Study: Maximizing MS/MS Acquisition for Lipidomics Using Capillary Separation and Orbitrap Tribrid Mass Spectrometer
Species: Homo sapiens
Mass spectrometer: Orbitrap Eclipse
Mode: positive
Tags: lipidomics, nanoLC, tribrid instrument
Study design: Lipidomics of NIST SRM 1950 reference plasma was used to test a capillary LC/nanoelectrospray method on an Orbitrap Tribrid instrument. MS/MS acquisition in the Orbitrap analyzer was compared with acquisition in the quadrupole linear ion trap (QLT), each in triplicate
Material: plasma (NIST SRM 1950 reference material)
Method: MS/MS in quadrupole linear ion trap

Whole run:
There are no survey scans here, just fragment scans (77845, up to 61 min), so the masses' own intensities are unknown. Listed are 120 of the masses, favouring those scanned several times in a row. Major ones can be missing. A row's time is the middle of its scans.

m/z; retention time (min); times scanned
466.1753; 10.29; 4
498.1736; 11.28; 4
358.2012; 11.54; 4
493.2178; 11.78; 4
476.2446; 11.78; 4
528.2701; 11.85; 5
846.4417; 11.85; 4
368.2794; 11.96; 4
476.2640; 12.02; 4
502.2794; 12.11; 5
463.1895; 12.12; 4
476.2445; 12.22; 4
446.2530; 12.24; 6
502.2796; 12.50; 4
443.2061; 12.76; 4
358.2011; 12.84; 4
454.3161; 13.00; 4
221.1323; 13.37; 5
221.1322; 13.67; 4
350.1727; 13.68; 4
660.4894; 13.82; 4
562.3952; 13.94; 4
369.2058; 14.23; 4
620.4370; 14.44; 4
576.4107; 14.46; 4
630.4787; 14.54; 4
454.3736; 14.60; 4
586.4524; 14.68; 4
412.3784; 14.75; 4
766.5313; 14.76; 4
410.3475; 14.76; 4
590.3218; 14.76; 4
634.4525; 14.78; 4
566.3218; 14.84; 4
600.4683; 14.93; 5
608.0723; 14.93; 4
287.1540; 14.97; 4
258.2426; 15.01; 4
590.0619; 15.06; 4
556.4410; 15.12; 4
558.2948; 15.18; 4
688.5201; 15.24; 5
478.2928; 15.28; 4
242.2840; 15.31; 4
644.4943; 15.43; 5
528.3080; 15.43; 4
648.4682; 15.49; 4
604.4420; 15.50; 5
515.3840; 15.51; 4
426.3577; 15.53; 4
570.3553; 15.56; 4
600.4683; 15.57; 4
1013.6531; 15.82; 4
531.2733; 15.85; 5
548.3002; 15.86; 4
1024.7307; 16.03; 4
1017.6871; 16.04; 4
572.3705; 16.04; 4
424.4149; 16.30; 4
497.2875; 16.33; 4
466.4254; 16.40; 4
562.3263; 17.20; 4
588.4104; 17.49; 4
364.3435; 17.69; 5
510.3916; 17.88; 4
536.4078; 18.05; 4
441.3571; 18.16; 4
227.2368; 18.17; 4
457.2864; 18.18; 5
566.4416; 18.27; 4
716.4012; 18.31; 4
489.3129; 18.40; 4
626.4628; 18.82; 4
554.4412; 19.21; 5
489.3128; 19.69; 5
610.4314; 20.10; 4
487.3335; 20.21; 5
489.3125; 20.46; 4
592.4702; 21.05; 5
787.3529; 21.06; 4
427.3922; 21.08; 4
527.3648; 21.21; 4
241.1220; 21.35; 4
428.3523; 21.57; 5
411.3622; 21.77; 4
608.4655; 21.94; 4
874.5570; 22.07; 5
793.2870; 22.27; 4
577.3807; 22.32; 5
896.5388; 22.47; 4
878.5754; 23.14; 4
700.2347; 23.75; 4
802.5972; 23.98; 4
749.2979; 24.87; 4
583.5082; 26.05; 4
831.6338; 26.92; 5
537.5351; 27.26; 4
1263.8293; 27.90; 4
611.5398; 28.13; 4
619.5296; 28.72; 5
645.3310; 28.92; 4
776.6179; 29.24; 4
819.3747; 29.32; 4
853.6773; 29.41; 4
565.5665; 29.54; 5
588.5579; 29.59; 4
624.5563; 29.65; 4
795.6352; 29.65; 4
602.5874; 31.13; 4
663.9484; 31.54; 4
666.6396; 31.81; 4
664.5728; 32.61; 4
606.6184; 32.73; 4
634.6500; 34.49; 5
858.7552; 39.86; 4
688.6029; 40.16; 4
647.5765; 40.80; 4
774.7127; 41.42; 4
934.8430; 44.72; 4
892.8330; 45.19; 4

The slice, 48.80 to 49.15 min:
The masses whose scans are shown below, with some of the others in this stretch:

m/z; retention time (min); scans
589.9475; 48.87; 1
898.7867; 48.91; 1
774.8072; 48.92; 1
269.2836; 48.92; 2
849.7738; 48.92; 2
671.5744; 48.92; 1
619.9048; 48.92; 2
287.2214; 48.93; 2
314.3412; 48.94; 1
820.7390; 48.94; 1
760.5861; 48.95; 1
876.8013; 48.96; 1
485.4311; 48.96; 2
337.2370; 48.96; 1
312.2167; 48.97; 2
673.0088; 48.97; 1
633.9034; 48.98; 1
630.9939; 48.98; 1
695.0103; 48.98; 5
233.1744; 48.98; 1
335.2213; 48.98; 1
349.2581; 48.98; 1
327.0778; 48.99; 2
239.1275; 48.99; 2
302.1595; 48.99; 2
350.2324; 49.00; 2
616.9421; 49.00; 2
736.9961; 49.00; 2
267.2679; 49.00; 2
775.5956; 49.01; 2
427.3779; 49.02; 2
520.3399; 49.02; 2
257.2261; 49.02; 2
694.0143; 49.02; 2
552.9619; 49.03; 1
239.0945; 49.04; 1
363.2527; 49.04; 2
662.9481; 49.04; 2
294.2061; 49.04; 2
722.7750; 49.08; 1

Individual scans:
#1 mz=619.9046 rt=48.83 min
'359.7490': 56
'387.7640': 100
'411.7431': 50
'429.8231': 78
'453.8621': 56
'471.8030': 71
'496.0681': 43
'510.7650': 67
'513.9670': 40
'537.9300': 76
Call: Reads as inorganic or metal-containing ion. Estimated probability 0.65.

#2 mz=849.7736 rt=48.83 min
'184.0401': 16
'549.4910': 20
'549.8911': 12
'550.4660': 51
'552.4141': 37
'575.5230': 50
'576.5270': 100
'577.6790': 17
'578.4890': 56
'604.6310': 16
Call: Ion formula probably C53H102NO6+. What was isolated is the M+1 isotope of that ion.

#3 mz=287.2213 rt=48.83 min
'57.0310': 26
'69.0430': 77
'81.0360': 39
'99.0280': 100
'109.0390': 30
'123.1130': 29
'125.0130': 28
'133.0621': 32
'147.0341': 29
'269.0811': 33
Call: Unknown.

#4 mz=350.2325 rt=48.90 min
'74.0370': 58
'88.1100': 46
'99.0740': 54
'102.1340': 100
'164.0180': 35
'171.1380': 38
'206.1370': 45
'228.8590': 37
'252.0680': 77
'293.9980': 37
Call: Ion formula probably C20H32NO4+. Some main peaks are unassigned, so the spectrum may be mixed.

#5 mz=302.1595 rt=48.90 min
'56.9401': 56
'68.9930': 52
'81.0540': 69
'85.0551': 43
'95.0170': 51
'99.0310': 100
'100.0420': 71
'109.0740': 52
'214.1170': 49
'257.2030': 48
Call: The ion is C14H24NO6+. This scan alone may not settle the call. Some main peaks are unassigned, so the spectrum may be mixed.

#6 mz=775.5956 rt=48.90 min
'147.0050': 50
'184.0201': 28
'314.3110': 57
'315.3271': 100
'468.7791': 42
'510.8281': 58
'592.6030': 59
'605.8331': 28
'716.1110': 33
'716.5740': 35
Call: Ion formula probably C42H84N2O8P+.

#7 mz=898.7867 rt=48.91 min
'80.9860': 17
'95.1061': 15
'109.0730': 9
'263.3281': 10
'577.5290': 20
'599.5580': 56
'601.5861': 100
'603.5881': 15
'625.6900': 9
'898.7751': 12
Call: Ion formula probably C57H104NO6+.

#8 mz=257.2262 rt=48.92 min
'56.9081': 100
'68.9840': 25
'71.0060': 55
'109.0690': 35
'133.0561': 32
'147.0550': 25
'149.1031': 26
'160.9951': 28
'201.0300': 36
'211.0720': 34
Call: Unknown.

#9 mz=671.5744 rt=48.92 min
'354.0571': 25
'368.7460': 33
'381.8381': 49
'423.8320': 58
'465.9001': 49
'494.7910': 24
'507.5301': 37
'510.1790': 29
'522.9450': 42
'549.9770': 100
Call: Ion formula probably C45H76NaO2+. Another ion of the same compound would help confirm this. Some main peaks are unassigned, so the spectrum may be mixed.

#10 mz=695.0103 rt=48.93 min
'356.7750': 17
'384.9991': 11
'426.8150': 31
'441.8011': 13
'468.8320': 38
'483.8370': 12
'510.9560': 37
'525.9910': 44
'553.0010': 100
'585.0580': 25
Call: Reads as inorganic or metal-containing ion. Estimated probability 0.65.

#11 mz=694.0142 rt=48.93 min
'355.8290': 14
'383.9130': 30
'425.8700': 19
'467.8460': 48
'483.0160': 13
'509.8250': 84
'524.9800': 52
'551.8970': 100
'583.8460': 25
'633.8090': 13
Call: Reads as inorganic or metal-containing ion. Estimated probability 0.65.

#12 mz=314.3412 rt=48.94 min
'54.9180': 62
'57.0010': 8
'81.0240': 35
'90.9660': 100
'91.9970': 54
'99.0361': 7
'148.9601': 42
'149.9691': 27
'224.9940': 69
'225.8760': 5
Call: Ion formula probably C20H44NO+. May be an in-source fragment. Some main peaks are unassigned, so the spectrum may be mixed.

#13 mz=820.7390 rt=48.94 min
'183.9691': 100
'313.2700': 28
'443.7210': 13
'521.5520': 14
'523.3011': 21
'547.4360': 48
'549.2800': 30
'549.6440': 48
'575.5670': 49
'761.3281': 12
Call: Ion formula probably C51H98NO6+. Some main peaks are unassigned, so the spectrum may be mixed.

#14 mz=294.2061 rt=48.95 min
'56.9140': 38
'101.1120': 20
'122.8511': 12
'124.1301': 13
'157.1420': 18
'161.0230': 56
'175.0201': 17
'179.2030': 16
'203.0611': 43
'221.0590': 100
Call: Ion formula probably C17H28NO3+. Some main peaks are unassigned, so the spectrum may be mixed.

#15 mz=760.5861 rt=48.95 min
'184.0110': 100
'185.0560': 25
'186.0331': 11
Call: The ion is C42H83NO8P+. This scan alone may not settle the call. Some main peaks are unassigned, so the spectrum may be mixed.

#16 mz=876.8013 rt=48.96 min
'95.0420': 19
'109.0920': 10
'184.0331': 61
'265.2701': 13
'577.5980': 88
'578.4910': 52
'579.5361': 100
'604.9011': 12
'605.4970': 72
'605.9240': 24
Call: The ion is C55H106NO6+.

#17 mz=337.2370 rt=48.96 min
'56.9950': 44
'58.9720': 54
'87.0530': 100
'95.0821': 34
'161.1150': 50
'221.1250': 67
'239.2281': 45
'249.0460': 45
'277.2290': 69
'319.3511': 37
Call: Ion formula probably C20H33O4+. Some main peaks are unassigned, so the spectrum may be mixed.

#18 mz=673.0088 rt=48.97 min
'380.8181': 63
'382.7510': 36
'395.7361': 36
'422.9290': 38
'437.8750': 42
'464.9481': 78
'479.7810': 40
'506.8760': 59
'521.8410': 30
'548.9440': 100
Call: Reads as inorganic or metal-containing ion. Estimated probability 0.65.

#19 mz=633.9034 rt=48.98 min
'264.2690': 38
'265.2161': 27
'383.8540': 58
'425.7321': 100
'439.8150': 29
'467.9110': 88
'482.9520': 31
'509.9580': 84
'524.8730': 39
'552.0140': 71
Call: Reads as inorganic or metal-containing ion. Estimated probability 0.65.

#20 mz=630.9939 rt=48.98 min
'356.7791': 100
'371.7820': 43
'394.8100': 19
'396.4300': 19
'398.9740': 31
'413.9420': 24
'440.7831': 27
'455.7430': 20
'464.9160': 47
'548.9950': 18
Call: Reads as inorganic or metal-containing ion. Estimated probability 0.65.

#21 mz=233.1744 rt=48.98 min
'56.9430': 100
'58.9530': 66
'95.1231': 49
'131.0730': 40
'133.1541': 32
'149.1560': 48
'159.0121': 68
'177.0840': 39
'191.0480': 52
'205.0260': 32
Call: Unassigned.

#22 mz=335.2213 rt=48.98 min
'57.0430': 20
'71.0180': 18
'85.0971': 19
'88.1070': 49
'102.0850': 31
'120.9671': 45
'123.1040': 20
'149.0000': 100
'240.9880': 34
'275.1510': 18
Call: Ion formula probably C20H31O4+. This scan alone may not settle the call.

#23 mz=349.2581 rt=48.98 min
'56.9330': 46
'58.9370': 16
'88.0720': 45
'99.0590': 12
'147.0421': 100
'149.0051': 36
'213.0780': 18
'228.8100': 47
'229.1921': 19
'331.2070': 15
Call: No annotation.

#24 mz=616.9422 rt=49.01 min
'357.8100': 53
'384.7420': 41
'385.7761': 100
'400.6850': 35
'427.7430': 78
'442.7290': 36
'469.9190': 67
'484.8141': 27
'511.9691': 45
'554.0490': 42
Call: Reads as inorganic or metal-containing ion. Estimated probability 0.65.

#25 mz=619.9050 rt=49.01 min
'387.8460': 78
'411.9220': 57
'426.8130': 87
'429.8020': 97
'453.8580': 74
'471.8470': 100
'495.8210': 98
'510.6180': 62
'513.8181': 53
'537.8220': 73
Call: Reads as inorganic or metal-containing ion. Estimated probability 0.65.

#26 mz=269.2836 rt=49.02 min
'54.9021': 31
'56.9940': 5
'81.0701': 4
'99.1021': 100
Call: Ion formula probably C18H37O+. Some main peaks are unassigned, so the spectrum may be mixed.

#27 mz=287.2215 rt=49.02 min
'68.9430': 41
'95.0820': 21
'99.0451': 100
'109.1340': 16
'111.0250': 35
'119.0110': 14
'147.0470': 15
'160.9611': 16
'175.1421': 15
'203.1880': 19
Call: Ion formula probably C16H31O4+. This scan alone may not settle the call. Some main peaks are unassigned, so the spectrum may be mixed.

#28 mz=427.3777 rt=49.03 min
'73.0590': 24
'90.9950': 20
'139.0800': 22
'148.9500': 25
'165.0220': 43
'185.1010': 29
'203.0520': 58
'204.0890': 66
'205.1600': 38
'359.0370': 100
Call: The ion is C26H51O4+. This scan alone may not settle the call. Some main peaks are unassigned, so the spectrum may be mixed.

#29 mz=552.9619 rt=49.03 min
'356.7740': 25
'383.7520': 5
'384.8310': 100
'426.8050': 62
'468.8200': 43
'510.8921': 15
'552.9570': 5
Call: Reads as inorganic or metal-containing ion. Estimated probability 0.65.

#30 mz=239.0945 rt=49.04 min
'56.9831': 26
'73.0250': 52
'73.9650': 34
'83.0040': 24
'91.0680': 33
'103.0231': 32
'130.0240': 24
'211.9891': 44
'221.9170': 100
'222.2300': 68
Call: Unassigned.

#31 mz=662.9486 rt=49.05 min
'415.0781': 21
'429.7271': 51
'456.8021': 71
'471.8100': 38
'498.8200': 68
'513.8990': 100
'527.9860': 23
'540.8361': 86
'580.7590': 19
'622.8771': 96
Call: Reads as inorganic or metal-containing ion. Estimated probability 0.65.

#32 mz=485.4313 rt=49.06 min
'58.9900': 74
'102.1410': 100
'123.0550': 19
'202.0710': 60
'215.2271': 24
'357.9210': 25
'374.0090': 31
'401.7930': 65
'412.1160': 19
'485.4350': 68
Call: No annotation.

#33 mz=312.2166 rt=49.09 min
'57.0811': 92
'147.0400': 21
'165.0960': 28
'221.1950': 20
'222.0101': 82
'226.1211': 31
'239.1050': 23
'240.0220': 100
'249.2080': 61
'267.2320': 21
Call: Ion formula probably C17H30NO4+. This scan alone may not settle the call. Some main peaks are unassigned, so the spectrum may be mixed.

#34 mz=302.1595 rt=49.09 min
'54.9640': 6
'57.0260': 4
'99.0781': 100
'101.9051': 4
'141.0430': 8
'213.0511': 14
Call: The ion is C14H24NO6+. This scan alone may not settle the call. Some main peaks are unassigned, so the spectrum may be mixed.

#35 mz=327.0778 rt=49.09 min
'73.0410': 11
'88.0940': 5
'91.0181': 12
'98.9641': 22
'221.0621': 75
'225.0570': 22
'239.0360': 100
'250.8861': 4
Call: Tentative formulas, best first: C17H12FN2O4+, score 0.33.

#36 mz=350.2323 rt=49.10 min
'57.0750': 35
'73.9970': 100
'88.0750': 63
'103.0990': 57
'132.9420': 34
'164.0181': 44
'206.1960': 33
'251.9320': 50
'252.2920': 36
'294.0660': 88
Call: Ion formula probably C20H32NO4+. This scan alone may not settle the call. Some main peaks are unassigned, so the spectrum may be mixed.

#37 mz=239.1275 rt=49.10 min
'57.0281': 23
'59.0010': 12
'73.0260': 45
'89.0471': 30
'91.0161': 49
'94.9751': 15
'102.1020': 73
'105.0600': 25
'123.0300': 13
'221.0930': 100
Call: Ion formula probably C13H19O4+. Another ion of the same compound would help confirm this. Some main peaks are unassigned, so the spectrum may be mixed.

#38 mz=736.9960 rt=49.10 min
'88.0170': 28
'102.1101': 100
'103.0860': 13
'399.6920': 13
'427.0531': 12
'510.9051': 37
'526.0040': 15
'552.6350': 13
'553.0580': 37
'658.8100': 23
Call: No confident match or formula.

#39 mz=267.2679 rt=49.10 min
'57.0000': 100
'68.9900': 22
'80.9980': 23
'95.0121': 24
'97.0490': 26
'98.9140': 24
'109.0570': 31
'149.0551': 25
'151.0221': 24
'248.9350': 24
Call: Unknown.

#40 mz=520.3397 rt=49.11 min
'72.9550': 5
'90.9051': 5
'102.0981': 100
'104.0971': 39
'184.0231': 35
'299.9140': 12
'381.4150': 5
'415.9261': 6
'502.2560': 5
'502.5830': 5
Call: Ion formula probably C26H51NO7P+. Some main peaks are unassigned, so the spectrum may be mixed.

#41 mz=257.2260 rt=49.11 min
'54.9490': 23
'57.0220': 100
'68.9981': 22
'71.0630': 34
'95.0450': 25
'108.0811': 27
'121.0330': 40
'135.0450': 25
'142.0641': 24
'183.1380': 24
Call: Not annotated.

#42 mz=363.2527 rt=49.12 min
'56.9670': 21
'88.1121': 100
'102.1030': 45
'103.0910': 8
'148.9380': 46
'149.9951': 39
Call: Ion formula probably C22H35O4+. Some main peaks are unassigned, so the spectrum may be mixed.

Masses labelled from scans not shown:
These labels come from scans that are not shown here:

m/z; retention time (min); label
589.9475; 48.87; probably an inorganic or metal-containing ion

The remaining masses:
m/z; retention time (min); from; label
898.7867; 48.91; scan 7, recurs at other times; tentatively C57H104NO6+ (perhaps background, or a peak's tail)
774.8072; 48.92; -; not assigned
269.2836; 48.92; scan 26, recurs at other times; tentatively C18H37O+ (the spectrum may be mixed) (perhaps background, or a peak's tail)
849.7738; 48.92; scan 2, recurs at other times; perhaps an isotope peak of C53H102NO6+ (perhaps background, or a peak's tail)
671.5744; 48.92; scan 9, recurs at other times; tentatively C45H76NaO2+ (the spectrum may be mixed) (perhaps background, or a peak's tail)
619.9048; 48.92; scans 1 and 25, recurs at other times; probably an inorganic or metal-containing ion (perhaps background, or a peak's tail)
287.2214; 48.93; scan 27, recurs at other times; tentatively C16H31O4+ (the spectrum may be mixed) (perhaps background, or a peak's tail)
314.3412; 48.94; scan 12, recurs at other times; tentatively C20H44NO+ (the spectrum may be mixed) (perhaps background, or a peak's tail)
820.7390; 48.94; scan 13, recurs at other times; tentatively C51H98NO6+ (the spectrum may be mixed) (perhaps background, or a peak's tail)
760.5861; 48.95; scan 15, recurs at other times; probably C42H83NO8P+ (the spectrum may be mixed) (perhaps background, or a peak's tail)
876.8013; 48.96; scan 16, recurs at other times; probably C55H106NO6+ (perhaps background, or a peak's tail)
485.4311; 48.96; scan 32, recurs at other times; not assigned (perhaps background, or a peak's tail)
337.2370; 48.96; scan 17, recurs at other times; tentatively C20H33O4+ (the spectrum may be mixed) (perhaps background, or a peak's tail)
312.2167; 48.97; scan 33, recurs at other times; tentatively C17H30NO4+ (the spectrum may be mixed) (perhaps background, or a peak's tail)
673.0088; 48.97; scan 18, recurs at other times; probably an inorganic or metal-containing ion (perhaps background, or a peak's tail)
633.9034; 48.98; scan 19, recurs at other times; probably an inorganic or metal-containing ion (perhaps background, or a peak's tail)
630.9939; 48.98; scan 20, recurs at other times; probably an inorganic or metal-containing ion (perhaps background, or a peak's tail)
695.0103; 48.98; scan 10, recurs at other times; probably an inorganic or metal-containing ion (perhaps background, or a peak's tail)
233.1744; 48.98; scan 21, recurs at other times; not assigned (perhaps background, or a peak's tail)
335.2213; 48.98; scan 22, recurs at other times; tentatively C20H31O4+ (perhaps background, or a peak's tail)
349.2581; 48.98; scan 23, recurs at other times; not assigned (perhaps background, or a peak's tail)
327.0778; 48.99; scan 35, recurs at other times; not assigned (perhaps background, or a peak's tail)
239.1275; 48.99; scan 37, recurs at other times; tentatively C13H19O4+ (the spectrum may be mixed) (perhaps background, or a peak's tail)
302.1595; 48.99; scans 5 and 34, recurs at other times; probably C14H24NO6+ (the spectrum may be mixed) (perhaps background, or a peak's tail)
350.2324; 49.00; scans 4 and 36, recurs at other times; tentatively C20H32NO4+ (the spectrum may be mixed) (perhaps background, or a peak's tail)
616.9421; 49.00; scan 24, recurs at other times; probably an inorganic or metal-containing ion (perhaps background, or a peak's tail)
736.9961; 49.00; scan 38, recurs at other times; not assigned (perhaps background, or a peak's tail)
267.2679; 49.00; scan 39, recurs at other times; not assigned (perhaps background, or a peak's tail)
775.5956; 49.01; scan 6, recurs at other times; tentatively C42H84N2O8P+ (perhaps background, or a peak's tail)
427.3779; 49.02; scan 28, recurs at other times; probably C26H51O4+ (the spectrum may be mixed) (perhaps background, or a peak's tail)
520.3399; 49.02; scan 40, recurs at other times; tentatively C26H51NO7P+ (the spectrum may be mixed) (perhaps background, or a peak's tail)
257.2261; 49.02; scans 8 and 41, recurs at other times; not assigned (perhaps background, or a peak's tail)
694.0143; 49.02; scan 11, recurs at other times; probably an inorganic or metal-containing ion (perhaps background, or a peak's tail)
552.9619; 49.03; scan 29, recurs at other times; probably an inorganic or metal-containing ion (perhaps background, or a peak's tail)
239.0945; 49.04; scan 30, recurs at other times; not assigned (perhaps background, or a peak's tail)
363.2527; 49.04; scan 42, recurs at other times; tentatively C22H35O4+ (the spectrum may be mixed) (perhaps background, or a peak's tail)
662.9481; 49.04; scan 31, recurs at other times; probably an inorganic or metal-containing ion (perhaps background, or a peak's tail)
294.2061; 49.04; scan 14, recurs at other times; tentatively C17H28NO3+ (the spectrum may be mixed) (perhaps background, or a peak's tail)
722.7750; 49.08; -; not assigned